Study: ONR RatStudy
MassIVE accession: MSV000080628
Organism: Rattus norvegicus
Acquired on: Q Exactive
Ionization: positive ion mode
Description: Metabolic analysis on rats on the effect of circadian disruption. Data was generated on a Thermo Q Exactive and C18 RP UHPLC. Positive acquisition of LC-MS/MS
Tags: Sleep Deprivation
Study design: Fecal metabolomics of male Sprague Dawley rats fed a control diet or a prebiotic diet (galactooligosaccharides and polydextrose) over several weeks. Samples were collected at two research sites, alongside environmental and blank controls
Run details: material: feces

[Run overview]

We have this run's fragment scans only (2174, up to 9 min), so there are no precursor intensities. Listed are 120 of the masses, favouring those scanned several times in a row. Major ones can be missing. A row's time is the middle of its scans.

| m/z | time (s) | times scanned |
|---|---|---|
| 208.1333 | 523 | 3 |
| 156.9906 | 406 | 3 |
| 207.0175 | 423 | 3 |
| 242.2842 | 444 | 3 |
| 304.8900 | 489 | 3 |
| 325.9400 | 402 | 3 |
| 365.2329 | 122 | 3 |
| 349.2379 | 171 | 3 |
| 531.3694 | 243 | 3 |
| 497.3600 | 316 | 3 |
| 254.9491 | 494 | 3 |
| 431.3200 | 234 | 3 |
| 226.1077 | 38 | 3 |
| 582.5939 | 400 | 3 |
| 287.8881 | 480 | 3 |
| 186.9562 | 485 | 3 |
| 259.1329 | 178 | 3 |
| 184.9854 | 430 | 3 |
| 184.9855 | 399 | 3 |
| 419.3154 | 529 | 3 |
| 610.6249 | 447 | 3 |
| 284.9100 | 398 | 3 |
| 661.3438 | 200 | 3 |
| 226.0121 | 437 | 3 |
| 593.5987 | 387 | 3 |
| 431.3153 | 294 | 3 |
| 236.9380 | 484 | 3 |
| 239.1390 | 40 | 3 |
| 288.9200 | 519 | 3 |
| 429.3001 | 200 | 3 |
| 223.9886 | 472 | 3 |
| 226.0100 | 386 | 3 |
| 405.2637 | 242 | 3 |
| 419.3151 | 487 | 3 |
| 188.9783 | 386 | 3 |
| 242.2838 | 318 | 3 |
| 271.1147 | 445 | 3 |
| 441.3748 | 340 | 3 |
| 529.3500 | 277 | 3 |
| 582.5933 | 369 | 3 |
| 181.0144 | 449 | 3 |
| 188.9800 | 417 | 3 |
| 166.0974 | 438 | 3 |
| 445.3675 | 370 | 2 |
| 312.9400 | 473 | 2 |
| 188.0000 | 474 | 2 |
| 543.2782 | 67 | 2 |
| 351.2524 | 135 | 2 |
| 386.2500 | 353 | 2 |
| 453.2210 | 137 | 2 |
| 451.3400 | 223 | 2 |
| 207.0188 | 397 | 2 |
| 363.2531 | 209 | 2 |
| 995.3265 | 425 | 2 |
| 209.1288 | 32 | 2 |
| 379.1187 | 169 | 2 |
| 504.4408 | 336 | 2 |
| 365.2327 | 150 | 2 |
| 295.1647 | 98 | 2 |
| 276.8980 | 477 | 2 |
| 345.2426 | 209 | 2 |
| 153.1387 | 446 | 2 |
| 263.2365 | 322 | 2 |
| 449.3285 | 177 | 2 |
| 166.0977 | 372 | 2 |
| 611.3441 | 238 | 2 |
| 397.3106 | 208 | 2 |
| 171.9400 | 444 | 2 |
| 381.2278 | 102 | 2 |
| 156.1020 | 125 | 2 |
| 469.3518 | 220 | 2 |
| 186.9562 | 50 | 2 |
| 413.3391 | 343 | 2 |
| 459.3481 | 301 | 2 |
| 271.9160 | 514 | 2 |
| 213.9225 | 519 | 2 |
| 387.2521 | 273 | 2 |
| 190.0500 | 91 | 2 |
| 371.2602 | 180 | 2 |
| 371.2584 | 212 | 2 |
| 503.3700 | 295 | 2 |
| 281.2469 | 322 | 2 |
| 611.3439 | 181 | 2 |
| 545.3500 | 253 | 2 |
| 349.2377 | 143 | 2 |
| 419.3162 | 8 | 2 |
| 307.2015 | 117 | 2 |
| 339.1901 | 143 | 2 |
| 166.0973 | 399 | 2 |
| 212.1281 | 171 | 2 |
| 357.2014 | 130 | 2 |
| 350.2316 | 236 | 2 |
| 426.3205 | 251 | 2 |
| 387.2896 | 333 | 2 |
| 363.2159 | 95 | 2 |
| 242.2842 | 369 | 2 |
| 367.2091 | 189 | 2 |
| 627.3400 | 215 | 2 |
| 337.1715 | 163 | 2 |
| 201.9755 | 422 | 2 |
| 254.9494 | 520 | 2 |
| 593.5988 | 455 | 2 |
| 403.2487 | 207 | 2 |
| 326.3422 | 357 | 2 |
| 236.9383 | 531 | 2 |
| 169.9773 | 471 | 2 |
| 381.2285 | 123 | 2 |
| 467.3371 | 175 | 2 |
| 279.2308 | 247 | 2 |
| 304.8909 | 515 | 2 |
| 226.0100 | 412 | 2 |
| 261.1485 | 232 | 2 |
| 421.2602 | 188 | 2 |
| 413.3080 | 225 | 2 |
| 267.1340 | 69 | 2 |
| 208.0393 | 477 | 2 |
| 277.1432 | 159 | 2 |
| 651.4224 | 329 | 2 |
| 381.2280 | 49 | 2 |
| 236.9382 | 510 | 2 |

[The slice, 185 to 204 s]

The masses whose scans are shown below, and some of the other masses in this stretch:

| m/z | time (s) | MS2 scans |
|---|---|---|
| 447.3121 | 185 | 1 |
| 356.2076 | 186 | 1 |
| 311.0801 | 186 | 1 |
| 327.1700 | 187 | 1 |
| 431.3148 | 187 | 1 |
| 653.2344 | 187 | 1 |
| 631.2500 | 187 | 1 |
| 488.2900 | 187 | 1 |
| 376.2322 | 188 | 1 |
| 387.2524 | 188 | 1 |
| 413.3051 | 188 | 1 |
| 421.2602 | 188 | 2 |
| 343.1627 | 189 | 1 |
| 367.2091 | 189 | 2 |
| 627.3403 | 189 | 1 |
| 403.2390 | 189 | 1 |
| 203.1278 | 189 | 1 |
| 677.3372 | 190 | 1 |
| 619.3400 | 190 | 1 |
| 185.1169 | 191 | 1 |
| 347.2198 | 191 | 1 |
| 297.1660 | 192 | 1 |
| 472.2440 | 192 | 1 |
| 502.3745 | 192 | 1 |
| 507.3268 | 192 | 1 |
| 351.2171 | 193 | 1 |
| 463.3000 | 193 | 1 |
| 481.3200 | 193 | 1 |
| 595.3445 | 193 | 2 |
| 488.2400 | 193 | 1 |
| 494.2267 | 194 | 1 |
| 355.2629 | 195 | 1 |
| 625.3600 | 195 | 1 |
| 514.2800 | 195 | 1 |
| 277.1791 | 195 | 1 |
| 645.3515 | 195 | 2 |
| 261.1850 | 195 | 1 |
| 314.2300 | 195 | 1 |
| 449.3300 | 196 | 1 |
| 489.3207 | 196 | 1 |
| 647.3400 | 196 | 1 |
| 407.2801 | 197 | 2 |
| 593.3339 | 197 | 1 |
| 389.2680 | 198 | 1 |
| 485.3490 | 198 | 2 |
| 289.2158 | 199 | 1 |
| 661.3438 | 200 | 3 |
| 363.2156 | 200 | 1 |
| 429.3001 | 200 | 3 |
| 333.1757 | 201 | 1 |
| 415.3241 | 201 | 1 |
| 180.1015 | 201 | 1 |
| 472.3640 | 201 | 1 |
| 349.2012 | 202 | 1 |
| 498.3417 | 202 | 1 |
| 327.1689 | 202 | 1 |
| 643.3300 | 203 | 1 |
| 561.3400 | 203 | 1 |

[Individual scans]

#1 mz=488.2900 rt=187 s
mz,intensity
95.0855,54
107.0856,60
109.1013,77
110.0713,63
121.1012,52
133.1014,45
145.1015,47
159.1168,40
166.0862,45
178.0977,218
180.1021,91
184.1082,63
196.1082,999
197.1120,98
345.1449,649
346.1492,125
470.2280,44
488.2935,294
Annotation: Fragments with one fitting formula: 109.1013 C8H13+, 107.0856 C8H11+, 95.0855 C7H11+. Tentative formulas, best first: C30H38N3O3+ 0.11.

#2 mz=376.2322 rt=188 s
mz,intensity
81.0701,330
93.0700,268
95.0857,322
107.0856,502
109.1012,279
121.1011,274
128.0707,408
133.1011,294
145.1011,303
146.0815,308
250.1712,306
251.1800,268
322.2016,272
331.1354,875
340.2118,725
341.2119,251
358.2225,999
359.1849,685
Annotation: C18H34NO7+; most likely C18H33NO7 as [M+H]+. No structure assigned.
Assigned peaks: 81.0701 = C6H9+ | 93.0700 = C7H9+ | 95.0857 = C7H11+ | 107.0856 = C8H11+ | 109.1012 = C8H13+ | 128.0707 = C6H10NO2+ | 145.1011 = C11H13+ | 146.0815 = C6H12NO3+ | 322.2016 = C18H28NO4+ | 340.2118 = C18H30NO5+ | 358.2225 = C18H32NO6+

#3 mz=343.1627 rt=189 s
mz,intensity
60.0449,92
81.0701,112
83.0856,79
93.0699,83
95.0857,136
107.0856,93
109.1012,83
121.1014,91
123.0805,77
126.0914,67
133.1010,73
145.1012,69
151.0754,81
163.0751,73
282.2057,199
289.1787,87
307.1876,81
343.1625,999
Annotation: C17H24N2NaO4+; most likely C17H24N2O4 as [M+Na]+. No structure assigned. This ion alone may not settle the call.
Assigned peaks: 60.0449 = C2H6NO+ | 81.0701 = C6H9+ | 83.0856 = C6H11+ | 93.0699 = C7H9+ | 95.0857 = C7H11+ | 107.0856 = C8H11+ | 109.1012 = C8H13+ | 123.0805 = C8H11O+ | 126.0914 = C7H12NO+ | 145.1012 = C11H13+ | 151.0754 = C9H11O2+ | 163.0751 = C10H11O2+ | 343.1625 = C17H24N2NaO4+ (precursor)

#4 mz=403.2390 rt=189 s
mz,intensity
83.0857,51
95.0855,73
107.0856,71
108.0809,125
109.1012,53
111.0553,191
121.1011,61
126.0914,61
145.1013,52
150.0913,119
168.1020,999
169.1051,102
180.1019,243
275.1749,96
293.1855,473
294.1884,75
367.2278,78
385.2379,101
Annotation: Fragments with one fitting formula: 145.1013 C11H13+, 111.0553 C5H7N2O+, 109.1012 C8H13+, 108.0809 C7H10N+, 107.0856 C8H11+, 95.0855 C7H11+, 83.0857 C6H11+.

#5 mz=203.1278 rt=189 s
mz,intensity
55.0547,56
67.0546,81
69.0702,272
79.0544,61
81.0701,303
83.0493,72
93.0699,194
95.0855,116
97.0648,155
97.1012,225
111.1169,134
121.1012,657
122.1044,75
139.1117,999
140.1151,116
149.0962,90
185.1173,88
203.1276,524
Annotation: [M+H]+ of Sebacic acid (C10H18O4); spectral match. O=C(O)CCCCCCCCC(=O)O Shorthand FA 10:1;O2. Stereochemistry is not determined.
Assigned peaks: 55.0547 = C4H7+ | 67.0546 = C5H7+ | 69.0702 = C5H9+ | 79.0544 = C6H7+ | 81.0701 = C6H9+ | 83.0493 = C5H7O+ | 93.0699 = C7H9+ | 95.0855 = C7H11+ | 97.0648 = C6H9O+ | 97.1012 = C7H13+ | 111.1169 = C8H15+ | 139.1117 = C9H15O+ | 149.0962 = C10H13O+ | 203.1276 = C10H19O4+ (precursor)

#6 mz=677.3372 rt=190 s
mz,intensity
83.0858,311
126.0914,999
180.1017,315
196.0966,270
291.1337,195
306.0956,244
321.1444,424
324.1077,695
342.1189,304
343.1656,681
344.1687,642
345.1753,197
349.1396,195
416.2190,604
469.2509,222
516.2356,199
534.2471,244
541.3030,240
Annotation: Fragments with one fitting formula: 83.0858 C6H11+.

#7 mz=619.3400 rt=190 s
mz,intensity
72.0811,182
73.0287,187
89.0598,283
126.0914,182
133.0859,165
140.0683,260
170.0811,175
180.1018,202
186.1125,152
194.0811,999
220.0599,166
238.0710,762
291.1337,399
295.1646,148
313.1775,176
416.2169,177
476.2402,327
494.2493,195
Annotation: Fragments with one fitting formula: 89.0598 C4H9O2+, 73.0287 C3H5O2+, 72.0811 C4H10N+.

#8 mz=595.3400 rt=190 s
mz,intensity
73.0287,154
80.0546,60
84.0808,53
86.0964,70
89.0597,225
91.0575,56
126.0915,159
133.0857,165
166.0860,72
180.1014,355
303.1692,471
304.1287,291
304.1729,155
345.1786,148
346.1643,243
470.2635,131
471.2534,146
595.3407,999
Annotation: Fragments with one fitting formula: 89.0597 C4H9O2+, 86.0964 C5H12N+, 84.0808 C5H10N+, 73.0287 C3H5O2+.

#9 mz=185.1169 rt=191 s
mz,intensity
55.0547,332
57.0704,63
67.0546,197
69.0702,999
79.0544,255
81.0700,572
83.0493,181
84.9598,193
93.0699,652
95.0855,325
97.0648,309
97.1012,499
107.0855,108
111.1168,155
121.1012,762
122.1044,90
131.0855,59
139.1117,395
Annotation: Comes out with scan 5, and together they fit one molecule, C10H18O4, as [M+H]+ there and [M+H-H2O]+ here. So this ion is probably C10H17O3+.
Assigned peaks: 55.0547 = C4H7+ | 57.0704 = C4H9+ | 67.0546 = C5H7+ | 69.0702 = C5H9+ | 79.0544 = C6H7+ | 81.0700 = C6H9+ | 83.0493 = C5H7O+ | 93.0699 = C7H9+ | 95.0855 = C7H11+ | 97.0648 = C6H9O+ | 97.1012 = C7H13+ | 107.0855 = C8H11+ | 111.1168 = C8H15+ | 131.0855 = C10H11+ | 139.1117 = C9H15O+
Ranked candidates: Sebacic acid, O=C(O)CCCCCCCCC(=O)O as [M+H-H2O]+, p=18% | oxacycloundecane-2,11-dione, O=C1CCCCCCCCC(=O)O1 as [M+H]+, p=3% | something else, p=79%

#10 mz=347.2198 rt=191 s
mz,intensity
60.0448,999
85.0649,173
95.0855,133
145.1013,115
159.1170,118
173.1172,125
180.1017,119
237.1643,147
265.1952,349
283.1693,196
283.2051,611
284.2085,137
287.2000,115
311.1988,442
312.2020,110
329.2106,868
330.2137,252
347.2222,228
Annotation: C21H31O4+; most likely C21H30O4 as [M+H]+. No structure assigned.
Assigned peaks: 85.0649 = C5H9O+ | 95.0855 = C7H11+ | 145.1013 = C11H13+ | 159.1170 = C12H15+ | 173.1172 = C9H17O3+ | 237.1643 = C18H21+ | 265.1952 = C20H25+ | 283.1693 = C19H23O2+ | 283.2051 = C20H27O+ | 287.2000 = C19H27O2+ | 311.1988 = C21H27O2+ | 329.2106 = C21H29O3+ | 347.2222 = C21H31O4+ (precursor)

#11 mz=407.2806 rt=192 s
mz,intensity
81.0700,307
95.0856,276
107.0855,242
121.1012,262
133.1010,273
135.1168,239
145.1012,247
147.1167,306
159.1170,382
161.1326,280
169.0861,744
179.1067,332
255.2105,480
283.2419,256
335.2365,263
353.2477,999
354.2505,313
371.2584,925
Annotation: C24H39O5+; most likely C24H38O5 as [M+H]+. No structure assigned.
Assigned peaks: 81.0700 = C6H9+ | 95.0856 = C7H11+ | 107.0855 = C8H11+ | 135.1168 = C10H15+ | 145.1012 = C11H13+ | 147.1167 = C11H15+ | 159.1170 = C12H15+ | 161.1326 = C12H17+ | 169.0861 = C9H13O3+ | 179.1067 = C11H15O2+ | 255.2105 = C19H27+ | 283.2419 = C21H31+ | 335.2365 = C24H31O+ | 353.2477 = C24H33O2+ | 371.2584 = C24H35O3+

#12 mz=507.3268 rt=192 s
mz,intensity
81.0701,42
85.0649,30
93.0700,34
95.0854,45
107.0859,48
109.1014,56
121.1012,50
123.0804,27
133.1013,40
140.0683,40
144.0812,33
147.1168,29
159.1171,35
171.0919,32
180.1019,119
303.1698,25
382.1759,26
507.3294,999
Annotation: C27H48NaO7+; most likely C27H48O7 as [M+Na]+. No structure assigned. This ion alone may not settle the call.
Assigned peaks: 81.0701 = C6H9+ | 85.0649 = C5H9O+ | 93.0700 = C7H9+ | 95.0854 = C7H11+ | 107.0859 = C8H11+ | 109.1014 = C8H13+ | 123.0804 = C8H11O+ | 147.1168 = C11H15+ | 159.1171 = C12H15+ | 507.3294 = C27H48NaO7+ (precursor)

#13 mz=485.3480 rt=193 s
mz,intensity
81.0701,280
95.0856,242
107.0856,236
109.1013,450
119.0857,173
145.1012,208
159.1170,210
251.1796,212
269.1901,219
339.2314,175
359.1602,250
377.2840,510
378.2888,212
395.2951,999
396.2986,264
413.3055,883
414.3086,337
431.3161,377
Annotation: Ion formula probably C27H49O7+.
Assigned peaks: 81.0701 = C6H9+ | 95.0856 = C7H11+ | 107.0856 = C8H11+ | 109.1013 = C8H13+ | 119.0857 = C9H11+ | 145.1012 = C11H13+ | 159.1170 = C12H15+ | 251.1796 = C19H23+ | 395.2951 = C27H39O2+ | 413.3055 = C27H41O3+ | 431.3161 = C27H43O4+

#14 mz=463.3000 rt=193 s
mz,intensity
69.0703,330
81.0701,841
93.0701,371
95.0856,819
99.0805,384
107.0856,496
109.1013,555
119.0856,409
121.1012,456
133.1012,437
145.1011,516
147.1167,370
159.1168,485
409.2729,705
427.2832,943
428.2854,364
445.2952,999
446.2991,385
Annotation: Fragments with one fitting formula: 159.1168 C12H15+, 147.1167 C11H15+, 145.1011 C11H13+, 119.0856 C9H11+, 109.1013 C8H13+, 107.0856 C8H11+, 95.0856 C7H11+, 93.0701 C7H9+, 81.0701 C6H9+, 69.0703 C5H9+.

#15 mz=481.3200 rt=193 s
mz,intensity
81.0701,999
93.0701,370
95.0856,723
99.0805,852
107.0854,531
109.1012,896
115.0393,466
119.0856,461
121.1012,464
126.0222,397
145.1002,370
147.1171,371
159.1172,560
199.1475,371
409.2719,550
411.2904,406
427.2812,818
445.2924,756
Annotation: Ion formula probably C27H45O7+. This ion alone may not settle the call.
Assigned peaks: 81.0701 = C6H9+ | 93.0701 = C7H9+ | 95.0856 = C7H11+ | 99.0805 = C6H11O+ | 107.0854 = C8H11+ | 109.1012 = C8H13+ | 115.0393 = C5H7O3+ | 119.0856 = C9H11+ | 145.1002 = C11H13+ | 147.1171 = C11H15+ | 159.1172 = C12H15+ | 199.1475 = C15H19+ | 409.2719 = C27H37O3+ | 427.2812 = C27H39O4+ | 445.2924 = C27H41O5+

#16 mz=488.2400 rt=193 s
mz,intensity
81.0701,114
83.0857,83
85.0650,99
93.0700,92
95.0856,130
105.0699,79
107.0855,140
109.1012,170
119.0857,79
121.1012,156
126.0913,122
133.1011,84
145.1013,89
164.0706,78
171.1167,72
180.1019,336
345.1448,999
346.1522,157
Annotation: C25H34N3O7+; most likely C25H33N3O7 as [M+H]+. No structure assigned.
Assigned peaks: 81.0701 = C6H9+ | 83.0857 = C6H11+ | 85.0650 = C5H9O+ | 93.0700 = C7H9+ | 95.0856 = C7H11+ | 105.0699 = C8H9+ | 107.0855 = C8H11+ | 109.1012 = C8H13+ | 119.0857 = C9H11+ | 126.0913 = C7H12NO+ | 145.1013 = C11H13+ | 164.0706 = C9H10NO2+ | 171.1167 = C13H15+ | 180.1019 = C10H14NO2+ | 345.1448 = C18H21N2O5+

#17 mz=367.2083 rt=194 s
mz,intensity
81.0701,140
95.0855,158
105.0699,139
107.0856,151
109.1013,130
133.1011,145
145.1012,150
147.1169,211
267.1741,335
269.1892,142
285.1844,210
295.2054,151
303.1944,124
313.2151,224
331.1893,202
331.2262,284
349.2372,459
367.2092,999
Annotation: Neutral losses: 2 H2O to 331.1893, CH2O2 + H2O to 303.1944. Fragments with one fitting formula: 147.1169 C11H15+, 145.1012 C11H13+, 109.1013 C8H13+, 107.0856 C8H11+, 105.0699 C8H9+, 95.0855 C7H11+, 81.0701 C6H9+.

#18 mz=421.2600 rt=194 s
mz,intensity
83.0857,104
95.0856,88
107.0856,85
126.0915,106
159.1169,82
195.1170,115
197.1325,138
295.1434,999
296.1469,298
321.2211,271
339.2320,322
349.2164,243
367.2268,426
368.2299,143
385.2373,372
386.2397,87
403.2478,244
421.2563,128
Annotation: C24H37O6+; most likely C24H36O6 as [M+H]+. No structure assigned.
Assigned peaks: 83.0857 = C6H11+ | 95.0856 = C7H11+ | 107.0856 = C8H11+ | 159.1169 = C12H15+ | 195.1170 = C15H15+ | 197.1325 = C15H17+ | 321.2211 = C23H29O+ | 339.2320 = C23H31O2+ | 349.2164 = C24H29O2+ | 367.2268 = C24H31O3+ | 385.2373 = C24H33O4+ | 403.2478 = C24H35O5+ | 421.2563 = C24H37O6+ (precursor)

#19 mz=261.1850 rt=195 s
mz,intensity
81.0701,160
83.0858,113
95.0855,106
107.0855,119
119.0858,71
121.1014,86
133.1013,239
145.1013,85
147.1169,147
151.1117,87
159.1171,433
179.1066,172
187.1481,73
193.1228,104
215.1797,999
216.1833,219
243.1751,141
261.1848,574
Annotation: Ion formula C17H25O2+; adduct and structure open.
Assigned peaks: 81.0701 = C6H9+ | 83.0858 = C6H11+ | 95.0855 = C7H11+ | 107.0855 = C8H11+ | 119.0858 = C9H11+ | 145.1013 = C11H13+ | 147.1169 = C11H15+ | 151.1117 = C10H15O+ | 159.1171 = C12H15+ | 179.1066 = C11H15O2+ | 187.1481 = C14H19+ | 193.1228 = C12H17O2+ | 215.1797 = C16H23+ | 243.1751 = C17H23O+ | 261.1848 = C17H25O2+ (precursor)

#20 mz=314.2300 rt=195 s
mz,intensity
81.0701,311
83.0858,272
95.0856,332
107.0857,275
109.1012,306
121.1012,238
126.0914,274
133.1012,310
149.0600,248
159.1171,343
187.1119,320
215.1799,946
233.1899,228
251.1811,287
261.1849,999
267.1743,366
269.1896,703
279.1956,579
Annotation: Ion formula probably C17H32NO4+. A better scan would help confirm this.
Assigned peaks: 81.0701 = C6H9+ | 83.0858 = C6H11+ | 95.0856 = C7H11+ | 107.0857 = C8H11+ | 109.1012 = C8H13+ | 149.0600 = C9H9O2+ | 159.1171 = C12H15+ | 215.1799 = C16H23+ | 233.1899 = C16H25O+ | 261.1849 = C17H25O2+ | 279.1956 = C17H27O3+

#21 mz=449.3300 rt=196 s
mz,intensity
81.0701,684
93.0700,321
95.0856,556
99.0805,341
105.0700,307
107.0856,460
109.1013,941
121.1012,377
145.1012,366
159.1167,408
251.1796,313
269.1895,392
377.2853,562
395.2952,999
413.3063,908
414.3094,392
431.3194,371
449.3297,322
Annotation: Ion formula C27H45O5+; adduct and structure open. Class: Steroids and steroid derivatives.
Assigned peaks: 81.0701 = C6H9+ | 93.0700 = C7H9+ | 95.0856 = C7H11+ | 99.0805 = C6H11O+ | 105.0700 = C8H9+ | 107.0856 = C8H11+ | 109.1013 = C8H13+ | 145.1012 = C11H13+ | 159.1167 = C12H15+ | 377.2853 = C27H37O+ | 395.2952 = C27H39O2+ | 413.3063 = C27H41O3+ | 449.3297 = C27H45O5+ (precursor)

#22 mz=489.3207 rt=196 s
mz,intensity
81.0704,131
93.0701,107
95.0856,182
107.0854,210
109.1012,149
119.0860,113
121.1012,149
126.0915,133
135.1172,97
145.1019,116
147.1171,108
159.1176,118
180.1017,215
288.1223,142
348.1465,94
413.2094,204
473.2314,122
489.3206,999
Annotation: C27H46NaO6+; most likely C27H46O6 as [M+Na]+. No structure assigned. This ion alone may not settle the call.
Assigned peaks: 81.0704 = C6H9+ | 93.0701 = C7H9+ | 95.0856 = C7H11+ | 107.0854 = C8H11+ | 109.1012 = C8H13+ | 119.0860 = C9H11+ | 135.1172 = C10H15+ | 145.1019 = C11H13+ | 147.1171 = C11H15+ | 159.1176 = C12H15+ | 489.3206 = C27H46NaO6+ (precursor)

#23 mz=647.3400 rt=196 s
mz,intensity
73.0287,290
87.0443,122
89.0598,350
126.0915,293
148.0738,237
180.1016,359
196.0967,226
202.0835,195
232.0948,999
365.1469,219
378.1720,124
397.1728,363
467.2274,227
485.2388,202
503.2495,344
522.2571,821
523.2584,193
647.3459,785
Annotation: C34H48N4NaO7+; most likely C34H48N4O7 as [M+Na]+. No structure assigned.
Assigned peaks: 73.0287 = C3H5O2+ | 87.0443 = C4H7O2+ | 126.0915 = C7H12NO+ | 148.0738 = C7H11NNaO+ | 180.1016 = C10H14NO2+ | 196.0967 = C10H14NO3+ | 378.1720 = C23H24NO4+ | 647.3459 = C34H48N4NaO7+ (precursor)

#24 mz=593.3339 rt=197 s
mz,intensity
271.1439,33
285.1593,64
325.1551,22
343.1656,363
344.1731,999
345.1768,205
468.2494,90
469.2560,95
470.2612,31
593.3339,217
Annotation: C33H45N4O6+; most likely C33H44N4O6 as [M+H]+. No structure assigned.
Assigned peaks: 285.1593 = C17H21N2O2+ | 343.1656 = C19H23N2O4+ | 468.2494 = C26H34N3O5+ | 469.2560 = C28H37O6+ | 593.3339 = C33H45N4O6+ (precursor)
Ranked candidates for C33H44N4O6 [M+H]+: CCC1=C(C)C(Cc2[nH]c(C=C3N=C(CC4NC(=O)C(C)C4CC)C(C)=C3CCC(=O)O)c(CCC(=O)O)c2C)NC1=O (in silico), p=16% | something else, p=84%

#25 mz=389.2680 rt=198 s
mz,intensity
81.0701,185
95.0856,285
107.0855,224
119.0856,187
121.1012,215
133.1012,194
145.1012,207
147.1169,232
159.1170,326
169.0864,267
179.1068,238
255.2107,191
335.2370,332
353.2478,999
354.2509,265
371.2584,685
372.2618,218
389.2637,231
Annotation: C24H37O4+; most likely C24H40O6 as [M+H-2H2O]+. No structure assigned.
Assigned peaks: 81.0701 = C6H9+ | 95.0856 = C7H11+ | 107.0855 = C8H11+ | 119.0856 = C9H11+ | 145.1012 = C11H13+ | 147.1169 = C11H15+ | 159.1170 = C12H15+ | 169.0864 = C9H13O3+ | 179.1068 = C11H15O2+ | 255.2107 = C19H27+ | 335.2370 = C24H31O+ | 353.2478 = C24H33O2+ | 371.2584 = C24H35O3+
Ranked candidates: 3beta,7alpha,12alpha-Trihydroxychol-5-en-24-oic Acid, CC(CCC(=O)O)C1CCC2C3C(O)C=C4CC(O)CCC4(C)C3CC(O)C12C as [M+H-H2O]+, p=11% | CC(CCC(=O)O)C1CCC2C3C(O)C(O)C4CC(O)CCC4(C)C3CC(O)C12C as [M+H-2H2O]+, p=5% | CC(CCC(=O)O)C1CCC2C3C(=O)C(O)C4CC(O)CCC4(C)C3CCC12C as [M+H-H2O]+, p=4% | something else, p=80%

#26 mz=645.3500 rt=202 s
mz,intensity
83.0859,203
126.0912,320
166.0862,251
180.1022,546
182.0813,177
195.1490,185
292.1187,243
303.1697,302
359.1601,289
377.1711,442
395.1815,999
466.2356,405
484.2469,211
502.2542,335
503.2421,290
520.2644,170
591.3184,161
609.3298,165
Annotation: Ion formula probably C33H49N4O9+. This ion alone may not settle the call.
Assigned peaks: 83.0859 = C6H11+ | 126.0912 = C7H12NO+ | 166.0862 = C9H12NO2+ | 180.1022 = C10H14NO2+ | 182.0813 = C9H12NO3+ | 195.1490 = C11H19N2O+ | 292.1187 = C15H18NO5+ | 303.1697 = C17H23N2O3+ | 359.1601 = C19H23N2O5+ | 377.1711 = C19H25N2O6+ | 395.1815 = C19H27N2O7+ | 502.2542 = C26H36N3O7+ | 520.2644 = C26H38N3O8+ | 591.3184 = C33H43N4O6+ | 609.3298 = C33H45N4O7+

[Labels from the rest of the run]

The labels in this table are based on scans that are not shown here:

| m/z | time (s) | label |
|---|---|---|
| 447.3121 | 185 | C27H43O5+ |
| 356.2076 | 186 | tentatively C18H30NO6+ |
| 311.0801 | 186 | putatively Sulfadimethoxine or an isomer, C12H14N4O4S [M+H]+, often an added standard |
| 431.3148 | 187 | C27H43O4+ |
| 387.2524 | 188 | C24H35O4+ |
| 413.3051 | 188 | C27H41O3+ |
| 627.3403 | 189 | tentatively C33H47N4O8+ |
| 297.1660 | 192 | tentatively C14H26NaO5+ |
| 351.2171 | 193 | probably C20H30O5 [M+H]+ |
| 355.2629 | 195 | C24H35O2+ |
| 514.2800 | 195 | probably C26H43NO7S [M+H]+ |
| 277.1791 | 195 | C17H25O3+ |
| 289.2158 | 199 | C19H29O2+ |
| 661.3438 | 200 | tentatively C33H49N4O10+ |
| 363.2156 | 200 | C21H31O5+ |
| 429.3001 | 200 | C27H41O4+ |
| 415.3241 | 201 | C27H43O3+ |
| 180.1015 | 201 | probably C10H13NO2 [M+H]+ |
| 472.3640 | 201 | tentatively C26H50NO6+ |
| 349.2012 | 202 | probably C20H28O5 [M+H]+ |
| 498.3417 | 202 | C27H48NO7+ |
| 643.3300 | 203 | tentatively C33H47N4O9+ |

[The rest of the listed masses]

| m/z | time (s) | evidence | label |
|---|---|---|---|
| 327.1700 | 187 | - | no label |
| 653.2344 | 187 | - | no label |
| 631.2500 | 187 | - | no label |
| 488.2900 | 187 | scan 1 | no label |
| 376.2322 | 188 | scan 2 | probably C18H33NO7 [M+H]+ |
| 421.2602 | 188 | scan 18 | probably C24H36O6 [M+H]+ |
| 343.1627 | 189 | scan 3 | probably C17H24N2O4 [M+Na]+ |
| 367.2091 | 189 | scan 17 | no label |
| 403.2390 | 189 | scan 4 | no label |
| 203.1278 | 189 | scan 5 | putatively Sebacic acid, C10H18O4 [M+H]+ |
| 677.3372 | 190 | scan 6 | no label |
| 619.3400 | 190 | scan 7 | no label |
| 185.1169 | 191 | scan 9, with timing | probably [M+H-H2O]+ of the molecule that gives 203.1278 (putatively Sebacic acid) |
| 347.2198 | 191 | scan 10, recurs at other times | probably C21H30O4 [M+H]+ (perhaps background, or a peak's tail) |
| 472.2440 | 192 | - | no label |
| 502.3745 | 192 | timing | probably [M+NH4]+ of the molecule that gives 507.3268 (C27H48O7) |
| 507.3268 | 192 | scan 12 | probably C27H48O7 [M+Na]+ |
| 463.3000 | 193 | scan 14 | no label |
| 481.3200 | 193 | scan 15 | tentatively C27H45O7+ |
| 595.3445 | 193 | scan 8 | no label |
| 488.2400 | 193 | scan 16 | probably C25H33N3O7 [M+H]+ |
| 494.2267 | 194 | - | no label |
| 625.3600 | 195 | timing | probably [M+H]+ of the molecule that gives 647.3400 (C34H48N4O7) |
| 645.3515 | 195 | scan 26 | tentatively C33H49N4O9+ |
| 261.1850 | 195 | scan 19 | C17H25O2+ |
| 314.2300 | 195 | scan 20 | tentatively C17H32NO4+ |
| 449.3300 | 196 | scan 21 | C27H45O5+ |
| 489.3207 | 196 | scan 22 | probably C27H46O6 [M+Na]+ |
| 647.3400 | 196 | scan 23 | probably C34H48N4O7 [M+Na]+ |
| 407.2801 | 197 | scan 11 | probably C24H38O5 [M+H]+ |
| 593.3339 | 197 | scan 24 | probably C33H44N4O6 [M+H]+ |
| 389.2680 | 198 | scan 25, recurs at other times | probably C24H40O6 [M+H-2H2O]+ (perhaps background, or a peak's tail) |
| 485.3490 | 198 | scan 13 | tentatively C27H49O7+ |
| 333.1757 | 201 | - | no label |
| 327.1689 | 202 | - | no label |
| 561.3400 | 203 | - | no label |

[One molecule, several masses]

- At 189 s, 2 masses probably come from one molecule, putatively Sebacic acid (C10H18O4): 203.1278 [M+H]+ and 185.1169 [M+H-H2O]+.
- At 192 s, 2 masses probably come from one molecule, C27H48O7: 507.3268 [M+Na]+ and 502.3745 [M+NH4]+.
- At 196 s, 2 masses probably come from one molecule, C34H48N4O7: 647.3400 [M+Na]+ and 625.3600 [M+H]+.